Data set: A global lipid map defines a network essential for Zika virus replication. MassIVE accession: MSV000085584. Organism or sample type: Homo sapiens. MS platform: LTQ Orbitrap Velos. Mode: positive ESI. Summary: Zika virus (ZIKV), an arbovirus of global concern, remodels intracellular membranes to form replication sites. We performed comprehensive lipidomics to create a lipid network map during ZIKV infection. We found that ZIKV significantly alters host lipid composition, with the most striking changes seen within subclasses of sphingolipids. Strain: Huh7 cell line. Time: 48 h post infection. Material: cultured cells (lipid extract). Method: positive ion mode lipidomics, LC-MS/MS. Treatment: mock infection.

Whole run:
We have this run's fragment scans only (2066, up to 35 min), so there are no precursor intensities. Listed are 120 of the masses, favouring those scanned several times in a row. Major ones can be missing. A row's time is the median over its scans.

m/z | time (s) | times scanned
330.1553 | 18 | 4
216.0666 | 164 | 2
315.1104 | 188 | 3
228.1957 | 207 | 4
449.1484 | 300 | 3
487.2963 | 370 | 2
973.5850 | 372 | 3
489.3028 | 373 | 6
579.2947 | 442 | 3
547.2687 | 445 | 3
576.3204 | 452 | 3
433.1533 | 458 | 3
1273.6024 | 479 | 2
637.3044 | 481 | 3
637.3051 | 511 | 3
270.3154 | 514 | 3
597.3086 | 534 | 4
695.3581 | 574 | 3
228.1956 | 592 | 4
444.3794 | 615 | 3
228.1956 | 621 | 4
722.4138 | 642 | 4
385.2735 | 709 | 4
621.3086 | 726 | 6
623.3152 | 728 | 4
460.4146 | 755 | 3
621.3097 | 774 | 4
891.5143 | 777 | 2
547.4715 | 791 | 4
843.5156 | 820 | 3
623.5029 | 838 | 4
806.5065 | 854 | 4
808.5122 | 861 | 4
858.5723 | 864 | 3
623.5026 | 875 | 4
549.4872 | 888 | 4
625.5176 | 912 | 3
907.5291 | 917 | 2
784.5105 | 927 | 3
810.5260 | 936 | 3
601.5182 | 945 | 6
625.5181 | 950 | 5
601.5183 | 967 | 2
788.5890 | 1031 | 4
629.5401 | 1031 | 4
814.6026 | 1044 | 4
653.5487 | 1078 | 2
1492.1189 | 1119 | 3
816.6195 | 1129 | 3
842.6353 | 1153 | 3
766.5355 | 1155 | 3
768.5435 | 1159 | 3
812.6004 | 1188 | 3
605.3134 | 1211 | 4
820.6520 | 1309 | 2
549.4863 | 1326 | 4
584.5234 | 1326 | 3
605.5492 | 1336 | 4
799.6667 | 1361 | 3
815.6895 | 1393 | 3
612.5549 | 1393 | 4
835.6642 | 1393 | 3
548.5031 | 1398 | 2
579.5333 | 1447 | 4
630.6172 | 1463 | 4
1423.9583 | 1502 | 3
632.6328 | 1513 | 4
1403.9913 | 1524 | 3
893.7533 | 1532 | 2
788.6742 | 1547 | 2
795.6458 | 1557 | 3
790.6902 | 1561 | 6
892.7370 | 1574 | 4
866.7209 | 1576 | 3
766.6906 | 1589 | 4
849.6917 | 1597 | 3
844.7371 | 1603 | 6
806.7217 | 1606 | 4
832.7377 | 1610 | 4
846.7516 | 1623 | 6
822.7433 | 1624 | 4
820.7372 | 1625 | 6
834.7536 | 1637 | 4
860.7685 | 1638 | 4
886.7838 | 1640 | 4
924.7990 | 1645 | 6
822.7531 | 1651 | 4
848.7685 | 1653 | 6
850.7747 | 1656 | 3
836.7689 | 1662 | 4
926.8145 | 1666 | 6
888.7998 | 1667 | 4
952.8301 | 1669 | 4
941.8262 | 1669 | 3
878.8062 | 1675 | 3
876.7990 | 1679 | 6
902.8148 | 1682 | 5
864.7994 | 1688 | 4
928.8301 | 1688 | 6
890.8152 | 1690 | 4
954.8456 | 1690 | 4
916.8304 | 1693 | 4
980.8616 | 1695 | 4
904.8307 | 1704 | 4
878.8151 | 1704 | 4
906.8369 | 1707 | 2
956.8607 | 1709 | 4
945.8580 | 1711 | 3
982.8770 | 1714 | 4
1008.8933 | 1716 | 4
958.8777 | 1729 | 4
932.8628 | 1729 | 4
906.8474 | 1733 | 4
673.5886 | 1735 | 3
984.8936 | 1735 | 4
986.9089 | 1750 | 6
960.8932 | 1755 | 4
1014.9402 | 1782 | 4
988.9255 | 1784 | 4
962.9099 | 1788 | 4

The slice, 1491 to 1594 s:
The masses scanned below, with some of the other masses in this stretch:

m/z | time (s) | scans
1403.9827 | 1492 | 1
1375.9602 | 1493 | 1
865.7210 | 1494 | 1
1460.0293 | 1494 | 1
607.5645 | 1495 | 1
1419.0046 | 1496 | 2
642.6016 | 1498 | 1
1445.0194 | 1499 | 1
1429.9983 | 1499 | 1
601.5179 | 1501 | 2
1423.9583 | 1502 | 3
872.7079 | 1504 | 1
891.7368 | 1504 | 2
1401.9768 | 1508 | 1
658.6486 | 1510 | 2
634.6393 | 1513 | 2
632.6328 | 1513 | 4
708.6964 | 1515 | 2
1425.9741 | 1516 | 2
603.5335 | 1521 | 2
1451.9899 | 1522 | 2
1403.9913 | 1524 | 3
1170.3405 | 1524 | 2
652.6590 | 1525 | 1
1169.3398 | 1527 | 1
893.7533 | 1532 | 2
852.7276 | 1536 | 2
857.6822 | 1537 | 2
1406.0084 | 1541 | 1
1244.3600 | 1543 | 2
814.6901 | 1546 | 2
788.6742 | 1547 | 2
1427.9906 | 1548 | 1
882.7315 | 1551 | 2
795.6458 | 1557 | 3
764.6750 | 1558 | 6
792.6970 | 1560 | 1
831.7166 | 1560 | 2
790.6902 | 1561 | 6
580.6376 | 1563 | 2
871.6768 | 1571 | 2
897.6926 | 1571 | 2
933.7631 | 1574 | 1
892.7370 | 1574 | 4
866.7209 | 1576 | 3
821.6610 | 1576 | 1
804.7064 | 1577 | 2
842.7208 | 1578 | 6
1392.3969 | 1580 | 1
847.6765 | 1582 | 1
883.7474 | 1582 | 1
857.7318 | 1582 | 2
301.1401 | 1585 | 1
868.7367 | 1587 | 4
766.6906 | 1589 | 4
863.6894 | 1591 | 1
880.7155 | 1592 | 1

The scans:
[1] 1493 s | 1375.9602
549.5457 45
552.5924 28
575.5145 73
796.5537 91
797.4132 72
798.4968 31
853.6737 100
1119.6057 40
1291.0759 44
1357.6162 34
Ion formula probably C75H141O17P2+. This ion alone may not settle the call. Much of the strong signal is not assigned to this ion.

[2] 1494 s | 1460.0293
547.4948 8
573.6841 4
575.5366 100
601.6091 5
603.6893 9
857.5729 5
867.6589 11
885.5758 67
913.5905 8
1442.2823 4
Ion formula probably C79H149N2O17P2+. This ion alone may not settle the call. Much of the strong signal is not assigned to this ion.

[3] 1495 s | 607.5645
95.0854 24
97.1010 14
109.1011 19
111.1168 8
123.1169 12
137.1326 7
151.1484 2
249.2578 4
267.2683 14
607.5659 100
The ion is C39H75O4+. (p = 1.00) Likely class: Glycerolipids.

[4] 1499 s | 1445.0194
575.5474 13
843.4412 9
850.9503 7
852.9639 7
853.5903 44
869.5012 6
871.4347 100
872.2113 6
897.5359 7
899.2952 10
Ion formula probably C79H148NO17P2+. Much of the strong signal is not assigned to this ion.

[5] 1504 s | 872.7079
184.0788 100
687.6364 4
The ion is C50H99NO8P+. Much of the strong signal is not assigned to this ion.

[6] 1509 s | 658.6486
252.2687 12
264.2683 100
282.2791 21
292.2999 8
Lipid: Cer 18:1;O2/26:1 (C44H85NO3, [M+H-H2O]+). Double-bond positions are not determined.

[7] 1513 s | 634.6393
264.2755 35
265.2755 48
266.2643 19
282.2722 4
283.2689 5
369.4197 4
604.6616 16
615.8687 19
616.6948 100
Ion formula probably C42H82NO2+. The selected precursor is its M+2 isotope peak.

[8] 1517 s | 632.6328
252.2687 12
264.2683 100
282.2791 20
Level 3: Cer 18:1;O2/24:0 | C42H83NO3 | [M+H-H2O]+.

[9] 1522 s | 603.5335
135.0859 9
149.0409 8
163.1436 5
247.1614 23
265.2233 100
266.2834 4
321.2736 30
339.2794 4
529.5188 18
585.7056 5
The ion is C39H71O4+. A better scan would help confirm this. Much of the strong signal is not assigned to this ion.

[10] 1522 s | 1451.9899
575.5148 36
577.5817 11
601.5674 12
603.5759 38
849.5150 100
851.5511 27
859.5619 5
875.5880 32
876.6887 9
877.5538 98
Ion formula probably C79H146NaO17P2+. A better scan would help confirm this. Much of the strong signal is not assigned to this ion.

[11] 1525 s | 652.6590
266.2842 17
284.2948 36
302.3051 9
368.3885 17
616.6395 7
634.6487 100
C42H85NO3, seen as [M+H]+: Cer 42:0;O2. Sum composition; the individual chains are not resolved. Compound class: ceramide.

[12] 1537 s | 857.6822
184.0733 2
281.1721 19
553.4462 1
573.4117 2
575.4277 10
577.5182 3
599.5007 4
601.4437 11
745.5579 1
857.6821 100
Likely formula C51H94O8 ([M+Na]+, ion C51H94NaO8+). (p = 0.97) Likely class: Glycerolipids.

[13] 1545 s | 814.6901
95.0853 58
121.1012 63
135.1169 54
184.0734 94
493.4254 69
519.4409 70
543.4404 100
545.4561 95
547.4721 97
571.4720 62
Level 3: TG 48:5 | C51H88O6 | [M+NH4]+.

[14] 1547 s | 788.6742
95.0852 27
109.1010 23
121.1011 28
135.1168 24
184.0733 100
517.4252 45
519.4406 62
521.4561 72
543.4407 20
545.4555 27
[M+NH4]+ of TG 46:4, C49H86O6 (rule-based lipid annotation).

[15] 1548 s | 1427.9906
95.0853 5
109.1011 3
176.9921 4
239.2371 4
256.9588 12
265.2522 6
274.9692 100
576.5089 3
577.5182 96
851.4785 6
Ion formula probably C79H145O17P2+. The call may need more than this one scan.

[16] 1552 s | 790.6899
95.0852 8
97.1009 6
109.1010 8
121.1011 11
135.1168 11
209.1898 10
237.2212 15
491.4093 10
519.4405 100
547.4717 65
Lipid: TG 46:3 (C49H88O6, [M+NH4]+).

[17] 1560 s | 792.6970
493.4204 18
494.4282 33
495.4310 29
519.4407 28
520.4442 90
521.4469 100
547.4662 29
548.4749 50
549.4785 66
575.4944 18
The ion is C49H92NO6+. The selected precursor is its M+2 isotope peak.

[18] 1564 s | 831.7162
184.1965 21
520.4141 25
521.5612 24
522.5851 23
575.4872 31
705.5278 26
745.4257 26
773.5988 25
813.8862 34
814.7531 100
The ion is C51H95N2O6+. This ion alone may not settle the call.

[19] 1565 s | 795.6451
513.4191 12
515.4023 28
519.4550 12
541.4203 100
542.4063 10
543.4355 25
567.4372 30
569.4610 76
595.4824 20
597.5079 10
This mass peaks at the same time as that of scan 16, and the two masses fit one molecule, C49H88O6, as [M+NH4]+ there and [M+Na]+ here. That would make the ion C49H88NaO6+.

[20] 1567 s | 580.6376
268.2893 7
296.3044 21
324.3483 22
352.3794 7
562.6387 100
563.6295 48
Ion formula probably C39H82NO+. A better scan would help confirm this.

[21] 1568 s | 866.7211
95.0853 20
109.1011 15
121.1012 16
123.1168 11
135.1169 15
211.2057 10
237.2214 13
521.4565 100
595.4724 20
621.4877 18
Level 3: TG 52:7 | C55H92O6 | [M+NH4]+.

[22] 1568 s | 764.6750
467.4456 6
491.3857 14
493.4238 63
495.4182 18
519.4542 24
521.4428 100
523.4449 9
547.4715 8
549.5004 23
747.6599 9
The ion is C47H90NO6+. (p = 1.00)

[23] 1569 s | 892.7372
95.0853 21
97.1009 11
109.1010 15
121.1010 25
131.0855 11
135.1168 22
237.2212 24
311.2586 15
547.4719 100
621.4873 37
[M+NH4]+ of TG 54:8, C57H94O6 (rule-based lipid annotation).

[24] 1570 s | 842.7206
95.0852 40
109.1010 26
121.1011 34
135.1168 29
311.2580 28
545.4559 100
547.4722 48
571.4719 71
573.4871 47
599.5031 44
[M+NH4]+ of TG 50:5, C53H92O6 (rule-based lipid annotation).

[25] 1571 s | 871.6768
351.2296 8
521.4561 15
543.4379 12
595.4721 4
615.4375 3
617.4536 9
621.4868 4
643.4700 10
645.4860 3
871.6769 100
Elutes with scan 21, and the two masses fit one molecule, C55H92O6, as [M+NH4]+ there and [M+Na]+ here. The ion is then C55H92NaO6+.

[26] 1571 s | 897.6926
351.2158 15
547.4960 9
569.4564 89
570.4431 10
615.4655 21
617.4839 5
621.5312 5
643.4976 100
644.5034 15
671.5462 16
Comes out with scan 23, and together they fit one molecule, C57H94O6, as [M+NH4]+ there and [M+Na]+ here. So this ion is probably C57H94NaO6+.

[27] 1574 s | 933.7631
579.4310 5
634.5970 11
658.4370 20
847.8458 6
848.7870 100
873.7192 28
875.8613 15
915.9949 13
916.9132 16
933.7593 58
The ion is C59H101N2O6+. This ion alone may not settle the call. Much of the strong signal is not assigned to this ion.

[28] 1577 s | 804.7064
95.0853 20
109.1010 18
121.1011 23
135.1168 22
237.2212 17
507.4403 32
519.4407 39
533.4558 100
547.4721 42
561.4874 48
Level 3: TG 47:3 | C50H90O6 | [M+NH4]+. Only the total of carbons and double bonds is known.

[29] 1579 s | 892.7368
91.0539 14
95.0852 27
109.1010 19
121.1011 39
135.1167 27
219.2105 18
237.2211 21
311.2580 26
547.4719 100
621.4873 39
Level 3: TG 54:8 | C57H94O6 | [M+NH4]+.

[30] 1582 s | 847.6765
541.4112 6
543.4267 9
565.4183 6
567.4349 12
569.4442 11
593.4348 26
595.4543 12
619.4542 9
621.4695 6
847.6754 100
Appears at about the same time as scan 24, and the two masses fit one molecule, C53H92O6, as [M+NH4]+ there and [M+Na]+ here. The ion is then C53H92NaO6+.

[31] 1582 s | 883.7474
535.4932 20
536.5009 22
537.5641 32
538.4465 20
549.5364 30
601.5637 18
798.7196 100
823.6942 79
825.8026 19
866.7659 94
Ion formula probably C55H99N2O6+. This ion alone may not settle the call. (p = 0.82)

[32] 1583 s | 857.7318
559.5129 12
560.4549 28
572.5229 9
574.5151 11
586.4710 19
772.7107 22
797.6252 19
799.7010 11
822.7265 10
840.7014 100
Ion formula probably C53H97N2O6+. This ion alone may not settle the call.

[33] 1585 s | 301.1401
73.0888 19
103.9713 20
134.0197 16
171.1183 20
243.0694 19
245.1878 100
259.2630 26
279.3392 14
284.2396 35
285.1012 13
Ion formula probably C16H22NaO4+. A better scan would help confirm this.

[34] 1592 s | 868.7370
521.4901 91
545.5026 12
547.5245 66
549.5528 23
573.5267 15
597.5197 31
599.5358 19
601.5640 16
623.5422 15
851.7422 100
Ion formula probably C55H98NO6+.

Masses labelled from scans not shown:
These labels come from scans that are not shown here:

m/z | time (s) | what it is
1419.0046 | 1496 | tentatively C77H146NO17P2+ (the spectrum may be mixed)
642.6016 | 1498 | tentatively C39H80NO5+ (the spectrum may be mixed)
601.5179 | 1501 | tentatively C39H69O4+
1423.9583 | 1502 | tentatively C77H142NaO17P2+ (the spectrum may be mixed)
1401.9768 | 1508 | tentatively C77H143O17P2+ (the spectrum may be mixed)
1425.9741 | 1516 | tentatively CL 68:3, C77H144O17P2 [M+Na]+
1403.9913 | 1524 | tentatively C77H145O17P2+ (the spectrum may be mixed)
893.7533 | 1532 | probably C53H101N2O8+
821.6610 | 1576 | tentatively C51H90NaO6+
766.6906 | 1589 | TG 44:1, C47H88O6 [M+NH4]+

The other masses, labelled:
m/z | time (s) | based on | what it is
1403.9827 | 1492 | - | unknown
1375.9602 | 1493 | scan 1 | tentatively C75H141O17P2+ (the spectrum may be mixed)
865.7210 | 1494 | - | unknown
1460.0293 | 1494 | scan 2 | tentatively C79H149N2O17P2+ (the spectrum may be mixed)
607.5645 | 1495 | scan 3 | C39H75O4+
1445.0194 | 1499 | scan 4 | tentatively C79H148NO17P2+ (the spectrum may be mixed)
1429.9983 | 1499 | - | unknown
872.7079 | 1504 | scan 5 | probably C50H99NO8P+ (the spectrum may be mixed)
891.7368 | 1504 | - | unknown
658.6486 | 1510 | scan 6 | Cer 18:1;O2/26:1, C44H85NO3 [M+H-H2O]+
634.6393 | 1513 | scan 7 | perhaps an isotope peak of C42H82NO2+
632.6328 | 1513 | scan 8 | Cer 18:1;O2/24:0, C42H83NO3 [M+H-H2O]+
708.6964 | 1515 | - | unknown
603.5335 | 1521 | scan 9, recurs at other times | probably C39H71O4+ (the spectrum may be mixed) (perhaps background, or a peak's tail)
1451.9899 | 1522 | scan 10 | tentatively C79H146NaO17P2+ (the spectrum may be mixed)
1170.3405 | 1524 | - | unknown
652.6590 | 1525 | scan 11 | putatively Cer 42:0;O2, C42H85NO3 [M+H]+
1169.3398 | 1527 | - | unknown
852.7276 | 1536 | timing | probably [M+NH4]+ of the molecule that gives 857.6822 (C51H94O8)
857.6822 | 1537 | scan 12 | probably C51H94O8 [M+Na]+
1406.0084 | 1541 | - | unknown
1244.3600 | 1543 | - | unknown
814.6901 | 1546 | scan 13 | TG 48:5, C51H88O6 [M+NH4]+
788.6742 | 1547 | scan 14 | TG 46:4, C49H86O6 [M+NH4]+
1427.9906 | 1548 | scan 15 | tentatively C79H145O17P2+
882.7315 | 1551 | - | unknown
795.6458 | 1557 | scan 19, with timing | probably [M+Na]+ of the molecule that gives 790.6902 (TG 46:3)
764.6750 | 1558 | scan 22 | C47H90NO6+
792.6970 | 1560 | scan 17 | perhaps an isotope peak of C49H92NO6+
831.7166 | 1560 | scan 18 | probably C51H95N2O6+
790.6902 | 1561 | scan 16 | TG 46:3, C49H88O6 [M+NH4]+
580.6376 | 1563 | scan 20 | tentatively C39H82NO+
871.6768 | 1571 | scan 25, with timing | probably [M+Na]+ of the molecule that gives 866.7209 (TG 52:7)
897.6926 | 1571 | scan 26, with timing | probably [M+Na]+ of the molecule that gives 892.7370 (TG 54:8)
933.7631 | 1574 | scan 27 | probably C59H101N2O6+ (the spectrum may be mixed)
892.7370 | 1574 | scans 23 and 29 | TG 54:8, C57H94O6 [M+NH4]+
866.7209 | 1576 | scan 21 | TG 52:7, C55H92O6 [M+NH4]+
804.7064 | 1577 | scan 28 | TG 47:3, C50H90O6 [M+NH4]+
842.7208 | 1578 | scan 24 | TG 50:5, C53H92O6 [M+NH4]+
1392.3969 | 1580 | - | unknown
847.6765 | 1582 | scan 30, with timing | probably [M+Na]+ of the molecule that gives 842.7208 (TG 50:5)
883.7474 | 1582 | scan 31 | tentatively C55H99N2O6+
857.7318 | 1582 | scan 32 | tentatively C53H97N2O6+
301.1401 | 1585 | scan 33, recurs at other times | tentatively C16H22NaO4+ (perhaps background, or a peak's tail)
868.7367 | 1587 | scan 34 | tentatively C55H98NO6+
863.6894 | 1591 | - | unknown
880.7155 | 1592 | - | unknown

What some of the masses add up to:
- At 1537 s, 2 masses probably come from one molecule, C51H94O8: 857.6822 [M+Na]+ and 852.7276 [M+NH4]+.
- At 1561 s, 2 masses probably come from one molecule, TG 46:3 (C49H88O6): 790.6902 [M+NH4]+ and 795.6458 [M+Na]+.
- At 1574 s, 2 masses probably come from one molecule, TG 54:8 (C57H94O6): 892.7370 [M+NH4]+ and 897.6926 [M+Na]+.
- At 1576 s, 2 masses probably come from one molecule, TG 52:7 (C55H92O6): 866.7209 [M+NH4]+ and 871.6768 [M+Na]+.
- At 1578 s, 2 masses probably come from one molecule, TG 50:5 (C53H92O6): 842.7208 [M+NH4]+ and 847.6765 [M+Na]+.